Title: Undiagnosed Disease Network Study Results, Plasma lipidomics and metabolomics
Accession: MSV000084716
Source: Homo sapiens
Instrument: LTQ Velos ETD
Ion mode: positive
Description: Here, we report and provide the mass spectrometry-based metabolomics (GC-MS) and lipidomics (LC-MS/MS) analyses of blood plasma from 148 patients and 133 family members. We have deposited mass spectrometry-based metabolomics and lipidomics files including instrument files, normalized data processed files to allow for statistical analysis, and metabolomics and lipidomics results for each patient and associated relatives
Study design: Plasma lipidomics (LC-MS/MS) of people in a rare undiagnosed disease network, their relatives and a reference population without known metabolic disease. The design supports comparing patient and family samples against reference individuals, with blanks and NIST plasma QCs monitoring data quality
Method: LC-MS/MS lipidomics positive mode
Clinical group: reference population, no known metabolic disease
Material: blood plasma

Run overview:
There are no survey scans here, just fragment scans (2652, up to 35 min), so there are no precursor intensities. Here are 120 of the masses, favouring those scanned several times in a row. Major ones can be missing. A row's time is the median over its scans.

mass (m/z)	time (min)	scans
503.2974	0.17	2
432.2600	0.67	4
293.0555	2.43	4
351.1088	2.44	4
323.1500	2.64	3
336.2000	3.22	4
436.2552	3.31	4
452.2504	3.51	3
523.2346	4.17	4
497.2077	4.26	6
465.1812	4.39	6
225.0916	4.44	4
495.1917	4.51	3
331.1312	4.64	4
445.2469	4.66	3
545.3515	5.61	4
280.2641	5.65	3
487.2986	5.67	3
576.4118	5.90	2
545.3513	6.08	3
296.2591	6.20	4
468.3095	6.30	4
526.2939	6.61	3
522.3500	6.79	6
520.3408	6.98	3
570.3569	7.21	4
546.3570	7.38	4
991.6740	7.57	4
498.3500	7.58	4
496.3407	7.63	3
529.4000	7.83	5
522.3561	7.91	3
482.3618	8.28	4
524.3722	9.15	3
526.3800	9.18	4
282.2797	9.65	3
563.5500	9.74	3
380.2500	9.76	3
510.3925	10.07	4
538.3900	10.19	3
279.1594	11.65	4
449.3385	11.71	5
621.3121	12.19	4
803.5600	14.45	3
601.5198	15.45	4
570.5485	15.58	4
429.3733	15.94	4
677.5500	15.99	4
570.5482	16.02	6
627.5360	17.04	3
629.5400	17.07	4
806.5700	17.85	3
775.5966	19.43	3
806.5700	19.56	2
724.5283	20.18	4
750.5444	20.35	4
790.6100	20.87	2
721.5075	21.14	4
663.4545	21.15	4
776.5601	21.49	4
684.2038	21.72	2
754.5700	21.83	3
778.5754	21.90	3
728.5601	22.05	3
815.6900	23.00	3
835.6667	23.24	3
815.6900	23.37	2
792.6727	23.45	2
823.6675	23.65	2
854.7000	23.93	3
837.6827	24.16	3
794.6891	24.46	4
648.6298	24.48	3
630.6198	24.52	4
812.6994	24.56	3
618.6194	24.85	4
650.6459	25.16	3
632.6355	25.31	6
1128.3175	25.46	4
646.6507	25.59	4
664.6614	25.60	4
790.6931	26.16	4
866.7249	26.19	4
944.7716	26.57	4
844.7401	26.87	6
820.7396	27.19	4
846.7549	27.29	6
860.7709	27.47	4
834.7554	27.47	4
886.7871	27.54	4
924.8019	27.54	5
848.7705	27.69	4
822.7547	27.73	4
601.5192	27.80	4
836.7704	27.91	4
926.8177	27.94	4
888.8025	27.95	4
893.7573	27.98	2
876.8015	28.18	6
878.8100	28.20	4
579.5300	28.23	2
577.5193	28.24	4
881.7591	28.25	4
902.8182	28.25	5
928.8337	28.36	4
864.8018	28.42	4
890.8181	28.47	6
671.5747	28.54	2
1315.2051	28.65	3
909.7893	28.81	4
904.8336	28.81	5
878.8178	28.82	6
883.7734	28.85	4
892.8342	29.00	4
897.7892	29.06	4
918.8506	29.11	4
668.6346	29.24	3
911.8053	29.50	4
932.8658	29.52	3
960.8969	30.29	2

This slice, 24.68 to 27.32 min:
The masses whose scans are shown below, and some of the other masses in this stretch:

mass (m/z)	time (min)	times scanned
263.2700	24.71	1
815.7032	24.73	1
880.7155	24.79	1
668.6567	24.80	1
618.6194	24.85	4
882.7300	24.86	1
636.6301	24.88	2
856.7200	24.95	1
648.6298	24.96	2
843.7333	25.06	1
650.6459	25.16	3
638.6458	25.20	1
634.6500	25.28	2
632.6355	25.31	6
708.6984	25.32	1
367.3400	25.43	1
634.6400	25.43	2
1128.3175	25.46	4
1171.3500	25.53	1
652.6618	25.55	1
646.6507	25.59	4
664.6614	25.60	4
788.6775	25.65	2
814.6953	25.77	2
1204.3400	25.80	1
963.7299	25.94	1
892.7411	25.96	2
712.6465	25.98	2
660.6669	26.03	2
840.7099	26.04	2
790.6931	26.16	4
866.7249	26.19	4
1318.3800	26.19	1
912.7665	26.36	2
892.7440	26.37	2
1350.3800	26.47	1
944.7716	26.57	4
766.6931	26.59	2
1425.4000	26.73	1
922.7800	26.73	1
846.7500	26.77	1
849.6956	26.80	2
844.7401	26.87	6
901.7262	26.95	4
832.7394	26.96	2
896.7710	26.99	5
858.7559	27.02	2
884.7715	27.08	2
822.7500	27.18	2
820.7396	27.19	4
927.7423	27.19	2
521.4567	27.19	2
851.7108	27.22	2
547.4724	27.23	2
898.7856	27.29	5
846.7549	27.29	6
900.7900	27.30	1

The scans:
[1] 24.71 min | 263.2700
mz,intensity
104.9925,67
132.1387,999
Best ion formula, uncertain: C14H35N2O2+. (p = 0.74).
Peaks: 132.1387 C7H18NO+

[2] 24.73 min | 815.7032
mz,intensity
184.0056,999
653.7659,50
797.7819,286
Best ion formula, uncertain: C47H96N2O6P+. This scan alone may not settle the call.

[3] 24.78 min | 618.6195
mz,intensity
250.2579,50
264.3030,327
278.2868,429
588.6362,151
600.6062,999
Best ion formula, uncertain: C41H80NO2+. This scan alone may not settle the call.

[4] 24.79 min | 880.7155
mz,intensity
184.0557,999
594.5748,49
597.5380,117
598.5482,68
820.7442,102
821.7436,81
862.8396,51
Best ion formula, uncertain: C52H99NO7P+. This scan alone may not settle the call. Much of the strong signal is not assigned to this ion.

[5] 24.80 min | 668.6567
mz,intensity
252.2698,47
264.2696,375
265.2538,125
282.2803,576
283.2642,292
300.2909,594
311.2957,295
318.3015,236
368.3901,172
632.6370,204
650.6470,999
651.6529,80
Likely the lipid Cer 42:0;O3 (C42H85NO4, [M+H]+). (p = 0.70).
Peaks: 650.6470 C42H84NO3+ | 632.6370 C42H82NO2+ | 368.3901 C24H50NO+ | 318.3015 C18H40NO3+ | 311.2957 C20H39O2+ | 300.2909 C18H38NO2+ | 283.2642 C18H35O2+ | 282.2803 C18H36NO+ | 265.2538 C18H33O+ | 264.2696 C18H34N+ | 252.2698 C17H34N+

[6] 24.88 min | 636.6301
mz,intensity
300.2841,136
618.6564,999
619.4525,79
Best ion formula, uncertain: C41H82NO3+. Much of the strong signal is not assigned to this ion.

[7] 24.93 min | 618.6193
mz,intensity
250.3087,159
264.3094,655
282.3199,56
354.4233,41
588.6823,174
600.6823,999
Ion formula C41H80NO2+; adduct and structure open. This scan alone may not settle the call. Much of the strong signal is not assigned to this ion.

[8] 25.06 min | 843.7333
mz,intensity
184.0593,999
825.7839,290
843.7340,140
Best ion formula, uncertain: C49H100N2O6P+. This scan alone may not settle the call.

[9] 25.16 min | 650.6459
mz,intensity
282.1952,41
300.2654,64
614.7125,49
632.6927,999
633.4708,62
Ion formula C42H84NO3+; adduct and structure open. This scan alone may not settle the call. Much of the strong signal is not assigned to this ion.

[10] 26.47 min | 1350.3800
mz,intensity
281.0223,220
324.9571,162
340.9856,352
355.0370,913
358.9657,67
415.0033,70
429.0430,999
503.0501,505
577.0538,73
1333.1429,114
Likely siloxane background ion. This scan alone may not settle the call. (p = 0.93)

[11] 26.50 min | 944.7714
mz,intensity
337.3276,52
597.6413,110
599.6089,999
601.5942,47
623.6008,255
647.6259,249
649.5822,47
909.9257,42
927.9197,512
Ion formula C61H102NO6+; adduct and structure open. This scan alone may not settle the call.

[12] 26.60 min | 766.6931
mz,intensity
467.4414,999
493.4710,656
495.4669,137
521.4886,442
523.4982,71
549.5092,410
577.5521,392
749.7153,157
Ion formula C47H92NO6+; adduct and structure open. This scan alone may not settle the call.

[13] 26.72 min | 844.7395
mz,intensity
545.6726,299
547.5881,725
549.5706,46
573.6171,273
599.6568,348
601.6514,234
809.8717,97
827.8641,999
Ion formula C53H98NO6+; adduct and structure open. This scan alone may not settle the call.

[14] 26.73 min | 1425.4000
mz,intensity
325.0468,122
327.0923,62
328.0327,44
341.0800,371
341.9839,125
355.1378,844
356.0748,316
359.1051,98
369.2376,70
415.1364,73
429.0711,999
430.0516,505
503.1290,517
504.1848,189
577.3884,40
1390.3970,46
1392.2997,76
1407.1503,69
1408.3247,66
Likely siloxane background ion. This scan alone may not settle the call. (p = 0.93)

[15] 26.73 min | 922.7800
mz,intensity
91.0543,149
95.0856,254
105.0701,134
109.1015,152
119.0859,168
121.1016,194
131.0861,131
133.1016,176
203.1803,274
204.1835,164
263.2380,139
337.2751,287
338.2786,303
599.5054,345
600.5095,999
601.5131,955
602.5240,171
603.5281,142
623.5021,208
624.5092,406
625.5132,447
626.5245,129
Best ion formula, uncertain: C59H102NO6+. What was isolated is the M+2 isotope of that ion.

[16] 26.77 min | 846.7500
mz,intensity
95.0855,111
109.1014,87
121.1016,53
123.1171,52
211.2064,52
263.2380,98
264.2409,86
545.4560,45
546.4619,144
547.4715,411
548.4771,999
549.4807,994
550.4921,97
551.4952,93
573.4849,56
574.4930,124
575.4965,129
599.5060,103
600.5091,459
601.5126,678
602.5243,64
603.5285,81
Best ion formula, uncertain: C53H98NO6+. What was isolated is the M+2 isotope of that ion.

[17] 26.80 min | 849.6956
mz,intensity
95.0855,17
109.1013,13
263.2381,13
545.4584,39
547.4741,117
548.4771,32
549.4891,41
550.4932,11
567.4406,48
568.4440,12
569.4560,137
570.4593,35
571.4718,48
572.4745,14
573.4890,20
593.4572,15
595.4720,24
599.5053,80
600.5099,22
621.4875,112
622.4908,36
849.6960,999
Best ion formula, uncertain: C53H94NaO6+.
Peaks: 849.6960 C53H94NaO6+ (precursor) | 621.4875 C39H66NaO4+ | 599.5053 C39H67O4+ | 593.4572 C37H62NaO4+ | 549.4891 C35H65O4+ | 547.4741 C35H63O4+ | 545.4584 C35H61O4+ | 263.2381 C18H31O+ | 109.1013 C8H13+ | 95.0855 C7H11+

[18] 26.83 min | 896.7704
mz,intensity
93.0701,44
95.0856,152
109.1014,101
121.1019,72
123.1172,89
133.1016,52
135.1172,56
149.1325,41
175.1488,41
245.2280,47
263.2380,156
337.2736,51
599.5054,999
triacylglycerol; TG 54:6; C57H98O6; [M+NH4]+.
Peaks: 599.5054 C39H67O4+ | 337.2736 C21H37O3+ | 263.2380 C18H31O+ | 245.2280 C18H29+ | 175.1488 C13H19+ | 149.1325 C11H17+ | 135.1172 C10H15+ | 133.1016 C10H13+ | 123.1172 C9H15+ | 121.1019 C9H13+ | 109.1014 C8H13+ | 95.0856 C7H11+ | 93.0701 C7H9+

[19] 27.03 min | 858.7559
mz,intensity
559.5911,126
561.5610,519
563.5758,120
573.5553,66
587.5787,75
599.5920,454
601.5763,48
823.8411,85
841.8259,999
Best ion formula, uncertain: C54H100NO6+. This scan alone may not settle the call.

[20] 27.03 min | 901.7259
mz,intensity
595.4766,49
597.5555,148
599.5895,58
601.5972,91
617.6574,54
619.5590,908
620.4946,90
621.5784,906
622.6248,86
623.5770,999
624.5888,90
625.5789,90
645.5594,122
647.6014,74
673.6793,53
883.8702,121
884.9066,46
This mass peaks at the same time as that of scan 18, and together they fit one molecule, C57H98O6, as [M+NH4]+ there and [M+Na]+ here. So this ion is probably C57H98NaO6+.
Peaks: 647.6014 C42H79O4+ | 621.5784 C38H78NaO4+

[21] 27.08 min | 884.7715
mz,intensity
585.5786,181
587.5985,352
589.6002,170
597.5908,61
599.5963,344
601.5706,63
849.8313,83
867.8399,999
Best ion formula, uncertain: C56H102NO6+. This scan alone may not settle the call.

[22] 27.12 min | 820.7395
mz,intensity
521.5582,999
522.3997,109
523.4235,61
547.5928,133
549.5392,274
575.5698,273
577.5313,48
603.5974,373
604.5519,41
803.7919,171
Best ion formula, uncertain: C51H98NO6+. This scan alone may not settle the call.

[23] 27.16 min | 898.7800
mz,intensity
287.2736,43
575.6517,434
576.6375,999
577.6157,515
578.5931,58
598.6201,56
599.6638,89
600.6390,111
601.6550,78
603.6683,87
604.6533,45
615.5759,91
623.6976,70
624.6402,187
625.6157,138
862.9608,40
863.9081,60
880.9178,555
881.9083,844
Best ion formula, uncertain: C57H102NO6+. What was isolated is the M+2 isotope of that ion.

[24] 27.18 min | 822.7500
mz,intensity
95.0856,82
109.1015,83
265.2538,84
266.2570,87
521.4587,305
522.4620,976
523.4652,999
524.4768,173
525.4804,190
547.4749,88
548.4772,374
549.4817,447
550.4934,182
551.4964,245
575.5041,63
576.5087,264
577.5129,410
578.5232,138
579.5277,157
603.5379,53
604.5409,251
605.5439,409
Best ion formula, uncertain: C51H98NO6+. What was isolated is the M+2 isotope of that ion.

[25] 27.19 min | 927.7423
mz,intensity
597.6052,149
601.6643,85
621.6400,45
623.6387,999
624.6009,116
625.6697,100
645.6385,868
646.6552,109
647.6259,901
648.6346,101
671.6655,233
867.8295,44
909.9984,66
Best ion formula, uncertain: C59H100NaO6+. This scan alone may not settle the call.

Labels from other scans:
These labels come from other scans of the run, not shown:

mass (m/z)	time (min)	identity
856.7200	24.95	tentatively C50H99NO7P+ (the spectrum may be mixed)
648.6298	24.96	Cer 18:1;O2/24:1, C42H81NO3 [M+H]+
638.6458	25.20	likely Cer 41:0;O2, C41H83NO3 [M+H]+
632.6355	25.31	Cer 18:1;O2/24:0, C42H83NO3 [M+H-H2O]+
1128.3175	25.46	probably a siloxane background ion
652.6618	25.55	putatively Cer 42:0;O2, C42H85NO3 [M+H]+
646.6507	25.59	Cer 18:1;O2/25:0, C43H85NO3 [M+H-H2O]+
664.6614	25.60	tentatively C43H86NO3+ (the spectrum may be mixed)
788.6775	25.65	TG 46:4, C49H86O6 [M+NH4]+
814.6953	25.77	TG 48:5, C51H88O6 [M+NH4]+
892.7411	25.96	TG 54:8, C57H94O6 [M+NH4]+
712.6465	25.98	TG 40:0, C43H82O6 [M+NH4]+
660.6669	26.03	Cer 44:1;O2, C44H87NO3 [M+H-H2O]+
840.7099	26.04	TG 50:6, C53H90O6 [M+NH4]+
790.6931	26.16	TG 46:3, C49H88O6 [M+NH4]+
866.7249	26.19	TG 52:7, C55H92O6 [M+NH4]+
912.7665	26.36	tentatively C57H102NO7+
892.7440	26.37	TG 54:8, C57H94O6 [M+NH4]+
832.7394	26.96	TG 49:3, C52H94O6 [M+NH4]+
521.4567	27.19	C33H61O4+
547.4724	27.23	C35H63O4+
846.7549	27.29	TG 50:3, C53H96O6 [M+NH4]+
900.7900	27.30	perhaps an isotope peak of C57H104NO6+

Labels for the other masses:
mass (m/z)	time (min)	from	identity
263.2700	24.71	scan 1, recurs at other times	tentatively C14H35N2O2+ (perhaps background, or a peak's tail)
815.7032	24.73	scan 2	tentatively C47H96N2O6P+
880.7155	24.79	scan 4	tentatively C52H99NO7P+ (the spectrum may be mixed)
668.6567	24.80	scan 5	likely Cer 42:0;O3, C42H85NO4 [M+H]+
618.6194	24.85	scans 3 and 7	tentatively C41H80NO2+
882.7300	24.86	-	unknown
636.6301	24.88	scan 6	tentatively C41H82NO3+ (the spectrum may be mixed)
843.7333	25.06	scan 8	tentatively C49H100N2O6P+
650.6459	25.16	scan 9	probably C42H84NO3+ (the spectrum may be mixed)
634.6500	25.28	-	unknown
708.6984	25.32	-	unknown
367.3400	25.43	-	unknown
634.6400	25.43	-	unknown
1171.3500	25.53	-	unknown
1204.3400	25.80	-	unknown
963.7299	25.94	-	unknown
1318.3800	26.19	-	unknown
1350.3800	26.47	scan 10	probably a siloxane background ion
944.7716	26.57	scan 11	probably C61H102NO6+
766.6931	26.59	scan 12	probably C47H92NO6+
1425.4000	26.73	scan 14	probably a siloxane background ion
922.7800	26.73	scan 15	perhaps an isotope peak of C59H102NO6+
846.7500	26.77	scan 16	perhaps an isotope peak of C53H98NO6+
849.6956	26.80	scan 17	tentatively C53H94NaO6+
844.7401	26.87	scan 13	probably C53H98NO6+
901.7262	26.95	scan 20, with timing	probably [M+Na]+ of the molecule that gives 896.7710 (TG 54:6)
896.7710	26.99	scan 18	TG 54:6, C57H98O6 [M+NH4]+
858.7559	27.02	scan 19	tentatively C54H100NO6+
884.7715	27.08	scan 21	tentatively C56H102NO6+
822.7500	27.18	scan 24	perhaps an isotope peak of C51H98NO6+
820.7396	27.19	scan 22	tentatively C51H98NO6+
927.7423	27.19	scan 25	tentatively C59H100NaO6+
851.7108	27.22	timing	probably [M+Na]+ of the molecule that gives 846.7549 (TG 50:3)
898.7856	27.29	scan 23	perhaps an isotope peak of C57H102NO6+

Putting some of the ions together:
- At 26.99 min, 2 masses probably come from one molecule, TG 54:6 (C57H98O6): 896.7710 [M+NH4]+ and 901.7262 [M+Na]+.
- At 27.29 min, 2 masses probably come from one molecule, TG 50:3 (C53H96O6): 846.7549 [M+NH4]+ and 851.7108 [M+Na]+.